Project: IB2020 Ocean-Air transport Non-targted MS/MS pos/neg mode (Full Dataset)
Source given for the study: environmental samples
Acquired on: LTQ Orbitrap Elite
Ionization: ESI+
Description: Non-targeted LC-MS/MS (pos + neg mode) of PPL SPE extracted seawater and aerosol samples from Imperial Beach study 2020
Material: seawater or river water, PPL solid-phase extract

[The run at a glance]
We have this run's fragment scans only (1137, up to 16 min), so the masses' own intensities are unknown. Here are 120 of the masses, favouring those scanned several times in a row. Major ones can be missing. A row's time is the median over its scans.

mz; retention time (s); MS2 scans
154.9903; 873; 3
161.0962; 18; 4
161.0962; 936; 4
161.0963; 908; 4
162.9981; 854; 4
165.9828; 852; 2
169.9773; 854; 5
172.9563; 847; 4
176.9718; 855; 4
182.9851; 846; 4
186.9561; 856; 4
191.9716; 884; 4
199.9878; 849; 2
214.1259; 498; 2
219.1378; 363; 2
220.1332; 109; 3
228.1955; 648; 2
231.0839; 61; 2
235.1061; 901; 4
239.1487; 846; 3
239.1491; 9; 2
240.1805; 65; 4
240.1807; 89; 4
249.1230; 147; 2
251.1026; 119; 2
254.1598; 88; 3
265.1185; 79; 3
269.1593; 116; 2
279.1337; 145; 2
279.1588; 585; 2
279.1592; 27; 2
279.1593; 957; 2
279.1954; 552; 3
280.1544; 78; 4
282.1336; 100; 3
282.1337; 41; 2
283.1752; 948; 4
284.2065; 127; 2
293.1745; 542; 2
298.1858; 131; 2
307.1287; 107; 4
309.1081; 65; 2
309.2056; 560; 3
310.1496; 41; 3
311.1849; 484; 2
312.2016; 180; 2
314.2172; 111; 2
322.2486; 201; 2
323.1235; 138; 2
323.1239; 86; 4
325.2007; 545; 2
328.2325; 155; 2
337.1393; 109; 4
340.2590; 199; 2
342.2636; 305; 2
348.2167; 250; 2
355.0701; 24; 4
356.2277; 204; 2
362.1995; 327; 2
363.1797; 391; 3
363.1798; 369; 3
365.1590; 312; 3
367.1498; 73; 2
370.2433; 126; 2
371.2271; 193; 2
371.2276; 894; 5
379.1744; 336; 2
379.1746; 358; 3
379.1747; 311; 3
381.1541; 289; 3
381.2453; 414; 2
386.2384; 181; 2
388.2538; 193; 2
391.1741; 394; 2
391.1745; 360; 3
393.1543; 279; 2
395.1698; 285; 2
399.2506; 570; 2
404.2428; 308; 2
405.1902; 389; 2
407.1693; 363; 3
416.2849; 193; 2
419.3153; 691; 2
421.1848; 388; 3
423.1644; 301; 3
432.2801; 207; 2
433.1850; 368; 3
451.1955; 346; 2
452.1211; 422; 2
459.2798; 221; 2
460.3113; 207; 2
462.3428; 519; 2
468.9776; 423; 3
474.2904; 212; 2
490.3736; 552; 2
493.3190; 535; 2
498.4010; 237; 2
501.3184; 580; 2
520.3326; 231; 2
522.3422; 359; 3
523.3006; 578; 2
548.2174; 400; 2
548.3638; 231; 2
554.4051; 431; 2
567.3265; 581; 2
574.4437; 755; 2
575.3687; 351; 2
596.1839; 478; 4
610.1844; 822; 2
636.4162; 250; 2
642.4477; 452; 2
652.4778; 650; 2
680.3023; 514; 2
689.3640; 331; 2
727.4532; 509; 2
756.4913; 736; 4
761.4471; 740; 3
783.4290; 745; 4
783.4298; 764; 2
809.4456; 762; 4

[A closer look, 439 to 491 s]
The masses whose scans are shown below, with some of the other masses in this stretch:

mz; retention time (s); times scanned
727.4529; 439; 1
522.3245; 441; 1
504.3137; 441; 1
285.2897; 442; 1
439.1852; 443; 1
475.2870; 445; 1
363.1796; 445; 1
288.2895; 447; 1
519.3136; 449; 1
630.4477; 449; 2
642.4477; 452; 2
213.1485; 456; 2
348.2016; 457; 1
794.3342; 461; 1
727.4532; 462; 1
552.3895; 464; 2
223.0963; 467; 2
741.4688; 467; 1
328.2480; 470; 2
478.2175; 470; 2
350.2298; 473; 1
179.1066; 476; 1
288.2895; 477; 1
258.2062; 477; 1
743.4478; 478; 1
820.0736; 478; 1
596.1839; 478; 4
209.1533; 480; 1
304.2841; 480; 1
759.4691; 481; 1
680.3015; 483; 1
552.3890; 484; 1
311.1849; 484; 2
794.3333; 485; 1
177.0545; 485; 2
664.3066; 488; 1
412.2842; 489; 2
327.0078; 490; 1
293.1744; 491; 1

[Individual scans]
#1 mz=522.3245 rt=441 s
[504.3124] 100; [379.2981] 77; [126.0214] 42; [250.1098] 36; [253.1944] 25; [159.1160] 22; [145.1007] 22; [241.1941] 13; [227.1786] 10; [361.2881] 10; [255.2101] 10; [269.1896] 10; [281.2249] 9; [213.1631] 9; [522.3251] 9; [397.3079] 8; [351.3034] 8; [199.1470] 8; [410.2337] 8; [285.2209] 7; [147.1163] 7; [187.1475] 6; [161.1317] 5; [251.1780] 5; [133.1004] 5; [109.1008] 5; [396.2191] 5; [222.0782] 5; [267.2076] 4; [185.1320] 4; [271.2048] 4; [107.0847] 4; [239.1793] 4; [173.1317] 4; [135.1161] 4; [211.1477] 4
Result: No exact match. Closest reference: Taurocholic acid, CC(CCC(=O)NCCS(=O)(=O)O)C1CCC2C3C(O)CC4CC(O)CCC4(C)C3CC(O)C12C ([M+H-2H2O]+ 480.2778), shifted by +42.0470 (+C3H6). Ion formula C29H48NO5S+. The scaffold is a hypothesis.
Peak formulas, by exact mass:
- 522.3251 = C29H48NO5S+ precursor
- 504.3124 = C29H46NO4S+ (loss of H2O)
- 379.2981 = C27H39O+
- 361.2881 = C27H37+
- 285.2209 = C20H29O+
- 271.2048 = C19H27O+
- 269.1896 = C19H25O+
- 255.2101 = C19H27+
- 253.1944 = C19H25+
- 251.1780 = C19H23+
- 250.1098 = C10H20NO4S+
- 241.1941 = C18H25+
- 239.1793 = C18H23+
- 227.1786 = C17H23+
- 213.1631 = C16H21+
- 211.1477 = C16H19+
- 199.1470 = C15H19+
- 187.1475 = C14H19+
- 185.1320 = C14H17+
- 173.1317 = C13H17+
- 161.1317 = C12H17+
- 159.1160 = C12H15+
- 147.1163 = C11H15+
- 145.1007 = C11H13+
- 133.1004 = C10H13+
- 126.0214 = C2H8NO3S+
- 109.1008 = C8H13+
- 107.0847 = C8H11+

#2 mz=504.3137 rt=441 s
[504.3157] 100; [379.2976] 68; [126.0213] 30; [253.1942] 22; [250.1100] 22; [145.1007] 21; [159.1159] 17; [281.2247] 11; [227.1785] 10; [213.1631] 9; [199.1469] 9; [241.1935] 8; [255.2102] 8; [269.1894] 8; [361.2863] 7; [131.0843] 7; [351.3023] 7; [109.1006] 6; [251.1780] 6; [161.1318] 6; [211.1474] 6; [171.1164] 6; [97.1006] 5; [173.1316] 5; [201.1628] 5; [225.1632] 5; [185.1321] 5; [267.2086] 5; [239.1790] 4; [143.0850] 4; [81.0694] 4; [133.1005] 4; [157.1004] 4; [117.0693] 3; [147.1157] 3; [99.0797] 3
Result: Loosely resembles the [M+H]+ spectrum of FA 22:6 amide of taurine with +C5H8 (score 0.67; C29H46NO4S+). Formula candidates: C29H46NO4S+, score 0.79. Under C29H46NO4S+: peaks explained: 379.2976 C27H39O+, 361.2863 C27H37+, 351.3023 C26H39+, 281.2247 C21H29+, 269.1894 C19H25O+, 267.2086 C20H27+, 255.2102 C19H27+, 253.1942 C19H25+, 251.1780 C19H23+, 250.1100 C10H20NO4S+, 241.1935 C18H25+, 239.1790 C18H23+, 227.1785 C17H23+, 225.1632 C17H21+, 213.1631 C16H21+, 211.1474 C16H19+, 201.1628 C15H21+, 199.1469 C15H19+, 185.1321 C14H17+, 173.1316 C13H17+, 171.1164 C13H15+, 161.1318 C12H17+, 159.1159 C12H15+, 157.1004 C12H13+, 147.1157 C11H15+, 145.1007 C11H13+, 143.0850 C11H11+, 133.1005 C10H13+, 131.0843 C10H11+, 126.0213 C2H8NO3S+, 117.0693 C9H9+, 109.1006 C8H13+, 99.0797 C6H11O+, 97.1006 C7H13+, 81.0694 C6H9+.

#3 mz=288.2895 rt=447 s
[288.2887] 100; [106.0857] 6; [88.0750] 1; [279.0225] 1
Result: The ion is C17H38NO2+.
Candidates for C17H34O2 [M+NH4]+, with the chance of each:
- FA 17:0, CCCCCCCCCCCCCCCCC(=O)O 26%
- Methyl hexadecanoate, CCCCCCCCCCCCCCCC(=O)OC 19%
- none of these 55%
Peak formulas, by exact mass:
- 288.2887 = C17H38NO2+ precursor
- 106.0857 = C4H12NO2+
- 88.0750 = C4H10NO+

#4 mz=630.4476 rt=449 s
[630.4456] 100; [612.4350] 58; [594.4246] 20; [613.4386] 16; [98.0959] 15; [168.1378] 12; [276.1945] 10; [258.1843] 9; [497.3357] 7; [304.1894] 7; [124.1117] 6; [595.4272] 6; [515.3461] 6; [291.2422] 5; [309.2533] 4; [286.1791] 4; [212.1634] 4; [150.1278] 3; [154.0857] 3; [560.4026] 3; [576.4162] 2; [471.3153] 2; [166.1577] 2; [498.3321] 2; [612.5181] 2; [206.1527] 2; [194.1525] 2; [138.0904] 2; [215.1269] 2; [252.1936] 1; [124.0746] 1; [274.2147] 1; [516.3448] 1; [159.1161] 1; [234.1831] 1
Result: The ion is C36H60N3O6+.
Peak formulas, by exact mass:
- 630.4456 = C36H60N3O6+ precursor
- 612.4350 = C36H58N3O5+ (loss of H2O)
- 594.4246 = C36H56N3O4+ (loss of 2 H2O)
- 560.4026 = C32H54N3O5+ (loss of C4H6O)
- 515.3461 = C30H47N2O5+
- 497.3357 = C30H45N2O4+
- 309.2533 = C18H33N2O2+
- 304.1894 = C18H26NO3+
- 291.2422 = C18H31N2O+
- 286.1791 = C18H24NO2+
- 276.1945 = C17H26NO2+
- 258.1843 = C17H24NO+
- 212.1634 = C12H22NO2+
- 168.1378 = C10H18NO+
- 154.0857 = C8H12NO2+
- 150.1278 = C10H16N+
- 124.1117 = C8H14N+
- 98.0959 = C6H12N+

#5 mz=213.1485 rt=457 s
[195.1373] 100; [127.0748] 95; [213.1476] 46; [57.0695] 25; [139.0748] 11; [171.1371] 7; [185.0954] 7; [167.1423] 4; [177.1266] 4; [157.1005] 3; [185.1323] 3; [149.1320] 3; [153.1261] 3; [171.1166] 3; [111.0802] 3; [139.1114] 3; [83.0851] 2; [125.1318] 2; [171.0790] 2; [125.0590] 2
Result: The ion is C12H21O3+.
Peak formulas, by exact mass:
- 213.1476 = C12H21O3+ precursor
- 195.1373 = C12H19O2+ (loss of H2O)
- 171.1371 = C10H19O2+ (loss of C2H2O)
- 139.0748 = C8H11O2+ (loss of C4H10O)
- 127.0748 = C7H11O2+ (loss of C5H10O)
- 57.0695 = C4H9+

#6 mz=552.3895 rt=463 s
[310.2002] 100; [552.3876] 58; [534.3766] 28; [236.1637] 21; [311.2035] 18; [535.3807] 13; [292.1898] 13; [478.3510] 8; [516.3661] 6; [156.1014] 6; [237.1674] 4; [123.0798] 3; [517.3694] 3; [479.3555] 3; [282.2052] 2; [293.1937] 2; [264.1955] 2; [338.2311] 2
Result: Ion formula probably C31H54NO7+.
Peak formulas, by exact mass:
- 552.3876 = C31H54NO7+ precursor
- 534.3766 = C31H52NO6+ (loss of H2O)
- 516.3661 = C31H50NO5+ (loss of 2 H2O)
- 478.3510 = C28H48NO5+ (loss of C3H6O2)
- 310.2002 = C17H28NO4+
- 292.1898 = C17H26NO3+
- 236.1637 = C14H22NO2+
- 156.1014 = C8H14NO2+

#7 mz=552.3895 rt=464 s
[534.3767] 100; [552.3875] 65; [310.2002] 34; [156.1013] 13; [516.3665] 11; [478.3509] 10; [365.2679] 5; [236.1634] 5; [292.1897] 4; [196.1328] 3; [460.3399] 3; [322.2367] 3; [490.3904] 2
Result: Ion formula probably C31H54NO7+.
Peak formulas, by exact mass:
- 552.3875 = C31H54NO7+ precursor
- 534.3767 = C31H52NO6+ (loss of H2O)
- 516.3665 = C31H50NO5+ (loss of 2 H2O)
- 478.3509 = C28H48NO5+ (loss of C3H6O2)
- 365.2679 = C22H37O4+
- 310.2002 = C17H28NO4+
- 236.1634 = C14H22NO2+
- 156.1013 = C8H14NO2+

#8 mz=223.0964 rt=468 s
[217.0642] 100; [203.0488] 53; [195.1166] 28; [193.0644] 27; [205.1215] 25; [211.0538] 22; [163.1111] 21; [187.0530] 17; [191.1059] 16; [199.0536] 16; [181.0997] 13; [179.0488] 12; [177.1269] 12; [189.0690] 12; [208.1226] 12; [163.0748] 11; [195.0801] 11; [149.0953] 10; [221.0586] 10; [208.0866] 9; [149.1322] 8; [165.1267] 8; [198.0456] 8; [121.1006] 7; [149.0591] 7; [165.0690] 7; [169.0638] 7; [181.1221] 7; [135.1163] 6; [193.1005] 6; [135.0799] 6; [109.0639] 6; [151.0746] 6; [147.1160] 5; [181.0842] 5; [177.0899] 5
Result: The ion is C12H15O4+. A better scan would help confirm this.

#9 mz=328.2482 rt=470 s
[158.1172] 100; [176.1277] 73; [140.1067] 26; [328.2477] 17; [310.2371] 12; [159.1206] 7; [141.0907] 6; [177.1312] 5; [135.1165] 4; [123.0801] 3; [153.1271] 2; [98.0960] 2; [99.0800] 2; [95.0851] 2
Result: Level 2: C18H33NO4 | [M+H]+ | CC(C)CC1NC(=O)CCCCCCCC(C)OC(=O)CC1O.
Peak formulas, by exact mass:
- 328.2477 = C18H34NO4+ precursor
- 310.2371 = C18H32NO3+ (loss of H2O)
- 176.1277 = C8H18NO3+
- 158.1172 = C8H16NO2+
- 140.1067 = C8H14NO+
- 135.1165 = C10H15+
- 123.0801 = C8H11O+

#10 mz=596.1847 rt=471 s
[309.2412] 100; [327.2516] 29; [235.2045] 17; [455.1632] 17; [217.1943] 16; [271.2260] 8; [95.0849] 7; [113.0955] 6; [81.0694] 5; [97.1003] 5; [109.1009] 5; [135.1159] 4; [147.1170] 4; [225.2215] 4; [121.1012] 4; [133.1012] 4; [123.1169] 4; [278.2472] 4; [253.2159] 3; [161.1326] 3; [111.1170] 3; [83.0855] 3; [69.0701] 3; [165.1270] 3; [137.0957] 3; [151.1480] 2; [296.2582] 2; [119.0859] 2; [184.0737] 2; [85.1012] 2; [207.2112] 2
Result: Neutral losses: C2H8NO4P to 455.1632. By mass alone: 113.0955 C7H13O+, 95.0849 C7H11+, 81.0694 C6H9+.

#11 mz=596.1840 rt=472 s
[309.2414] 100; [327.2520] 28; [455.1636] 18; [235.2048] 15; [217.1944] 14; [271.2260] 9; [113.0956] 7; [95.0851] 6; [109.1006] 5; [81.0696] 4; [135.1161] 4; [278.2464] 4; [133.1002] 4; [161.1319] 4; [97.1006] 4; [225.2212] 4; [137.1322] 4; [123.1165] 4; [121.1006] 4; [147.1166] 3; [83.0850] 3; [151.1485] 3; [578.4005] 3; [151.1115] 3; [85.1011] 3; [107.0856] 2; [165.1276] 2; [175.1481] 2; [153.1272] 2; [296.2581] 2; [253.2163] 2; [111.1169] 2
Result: Neutral losses: C2H8NO4P to 455.1636. By mass alone: 113.0956 C7H13O+, 95.0851 C7H11+.

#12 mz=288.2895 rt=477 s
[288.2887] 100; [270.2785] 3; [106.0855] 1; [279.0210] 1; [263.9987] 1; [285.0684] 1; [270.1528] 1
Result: The ion is C17H38NO2+.
Peak formulas, by exact mass:
- 288.2887 = C17H38NO2+ precursor
- 270.2785 = C17H36NO+ (loss of H2O)

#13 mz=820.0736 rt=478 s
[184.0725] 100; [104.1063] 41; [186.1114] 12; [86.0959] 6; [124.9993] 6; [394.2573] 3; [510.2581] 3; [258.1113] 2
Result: By mass alone: 104.1063 C5H14NO+, 86.0959 C5H12N+.

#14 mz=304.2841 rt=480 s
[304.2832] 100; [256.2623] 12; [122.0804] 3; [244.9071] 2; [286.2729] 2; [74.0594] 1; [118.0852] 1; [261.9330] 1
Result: Tentatively N,N-bis(2-hydroxyethyl)tridecan-1-amine oxide, CCCCCCCCCCCCC[N+]([O-])(CCO)CCO or a related isomer (C17H37NO3, [M+H]+). Likely class: Organonitrogen compounds.
Peak formulas, by exact mass:
- 304.2832 = C17H38NO3+ precursor
- 286.2729 = C17H36NO2+ (loss of H2O)
- 256.2623 = C16H34NO+ (loss of CH4O2)
- 122.0804 = C4H12NO3+
- 118.0852 = C5H12NO2+
- 74.0594 = C3H8NO+

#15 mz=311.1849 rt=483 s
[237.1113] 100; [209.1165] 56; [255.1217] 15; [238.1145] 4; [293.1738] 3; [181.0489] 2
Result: Likely formula C17H26O5 ([M+H]+, ion C17H27O5+).
Peak formulas, by exact mass:
- 255.1217 = C13H19O5+ (loss of C4H8)
- 237.1113 = C13H17O4+ (loss of C4H10O)
- 209.1165 = C12H17O3+

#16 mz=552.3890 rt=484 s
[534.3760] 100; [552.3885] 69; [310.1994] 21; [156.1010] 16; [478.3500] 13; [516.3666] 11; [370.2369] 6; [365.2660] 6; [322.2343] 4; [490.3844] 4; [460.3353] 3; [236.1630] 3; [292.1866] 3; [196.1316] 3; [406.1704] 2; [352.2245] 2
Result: Ion formula probably C31H54NO7+.
Peak formulas, by exact mass:
- 552.3885 = C31H54NO7+ precursor
- 534.3760 = C31H52NO6+ (loss of H2O)
- 516.3666 = C31H50NO5+ (loss of 2 H2O)
- 478.3500 = C28H48NO5+ (loss of C3H6O2)
- 365.2660 = C22H37O4+
- 310.1994 = C17H28NO4+
- 156.1010 = C8H14NO2+

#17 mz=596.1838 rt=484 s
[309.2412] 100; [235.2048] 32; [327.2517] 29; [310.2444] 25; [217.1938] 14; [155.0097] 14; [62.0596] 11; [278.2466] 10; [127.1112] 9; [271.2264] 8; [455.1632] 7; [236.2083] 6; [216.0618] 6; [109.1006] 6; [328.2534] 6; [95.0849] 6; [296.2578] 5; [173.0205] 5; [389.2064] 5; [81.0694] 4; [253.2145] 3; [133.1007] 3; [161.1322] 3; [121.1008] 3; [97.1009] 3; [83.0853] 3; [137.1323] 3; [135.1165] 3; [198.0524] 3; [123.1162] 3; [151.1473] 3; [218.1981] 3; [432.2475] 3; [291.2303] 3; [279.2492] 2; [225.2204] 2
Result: By mass alone: 127.1112 C8H15O+, 109.1006 C8H13+, 95.0849 C7H11+, 62.0596 C2H8NO+.

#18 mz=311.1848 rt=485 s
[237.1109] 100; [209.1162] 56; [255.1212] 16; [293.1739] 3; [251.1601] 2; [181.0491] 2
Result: Ion formula probably C17H27O5+.
Peak formulas, by exact mass:
- 255.1212 = C13H19O5+ (loss of C4H8)
- 237.1109 = C13H17O4+ (loss of C4H10O)
- 209.1162 = C12H17O3+

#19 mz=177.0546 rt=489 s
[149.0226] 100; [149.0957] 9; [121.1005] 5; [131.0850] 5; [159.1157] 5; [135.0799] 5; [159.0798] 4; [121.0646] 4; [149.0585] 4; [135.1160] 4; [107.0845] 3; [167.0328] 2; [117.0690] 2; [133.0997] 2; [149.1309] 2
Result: Tentatively Monoethyl phthalate, CCOC(=O)c1ccccc1C(=O)O (C10H10O4, [M+H-H2O]+).
Candidates for C10H10O4 [M+H-H2O]+, with the chance of each:
- Monoethyl phthalate, CCOC(=O)c1ccccc1C(=O)O 65%
- none of these 35%
Peak formulas, by exact mass:
- 149.0585 = C9H9O2+ (loss of CO)
- 149.0226 = C8H5O3+ (loss of C2H4)
- 121.0646 = C8H9O+ (loss of C2O2)

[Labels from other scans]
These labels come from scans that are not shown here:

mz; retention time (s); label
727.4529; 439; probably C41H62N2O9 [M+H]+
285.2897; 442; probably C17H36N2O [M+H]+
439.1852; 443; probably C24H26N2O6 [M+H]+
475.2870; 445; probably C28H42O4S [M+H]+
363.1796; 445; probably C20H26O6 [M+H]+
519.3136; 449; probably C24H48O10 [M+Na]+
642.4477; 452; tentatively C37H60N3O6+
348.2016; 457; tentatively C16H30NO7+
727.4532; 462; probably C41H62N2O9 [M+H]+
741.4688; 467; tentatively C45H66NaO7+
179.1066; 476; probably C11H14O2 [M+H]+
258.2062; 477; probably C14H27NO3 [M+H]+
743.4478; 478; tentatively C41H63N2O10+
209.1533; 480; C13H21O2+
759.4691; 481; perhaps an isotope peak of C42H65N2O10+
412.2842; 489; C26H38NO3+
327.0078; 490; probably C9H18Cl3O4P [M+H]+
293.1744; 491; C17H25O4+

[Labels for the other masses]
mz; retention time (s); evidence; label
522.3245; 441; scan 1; C29H48NO5S+
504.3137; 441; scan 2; unlabelled
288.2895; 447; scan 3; C17H38NO2+
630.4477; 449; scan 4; C36H60N3O6+
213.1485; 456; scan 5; C12H21O3+
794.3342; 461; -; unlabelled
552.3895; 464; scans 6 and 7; tentatively C31H54NO7+
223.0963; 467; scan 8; probably C12H15O4+
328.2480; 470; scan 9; putatively CC(C)CC1NC(=O)CCCCCCCC(C)OC(=O)CC1O, C18H33NO4 [M+H]+
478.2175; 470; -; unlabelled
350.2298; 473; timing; probably [M+Na]+ of the molecule that gives 328.2480 (putatively CC(C)CC1NC(=O)CCCCCCCC(C)OC(=O)CC1O)
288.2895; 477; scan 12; C17H38NO2+
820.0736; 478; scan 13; unlabelled
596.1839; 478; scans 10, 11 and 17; unlabelled
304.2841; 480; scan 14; tentatively N,N-bis(2-hydroxyethyl)tridecan-1-amine oxide or an isomer, C17H37NO3 [M+H]+, usually a lab contaminant
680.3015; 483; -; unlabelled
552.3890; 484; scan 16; tentatively C31H54NO7+
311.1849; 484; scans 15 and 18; probably C17H26O5 [M+H]+
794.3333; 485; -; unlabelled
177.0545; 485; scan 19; tentatively Monoethyl phthalate, C10H10O4 [M+H-H2O]+, usually a lab contaminant
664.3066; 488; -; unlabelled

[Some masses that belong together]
- At 470 s, 2 masses probably come from one molecule, putatively CC(C)CC1NC(=O)CCCCCCCC(C)OC(=O)CC1O (C18H33NO4): 328.2480 [M+H]+ and 350.2298 [M+Na]+.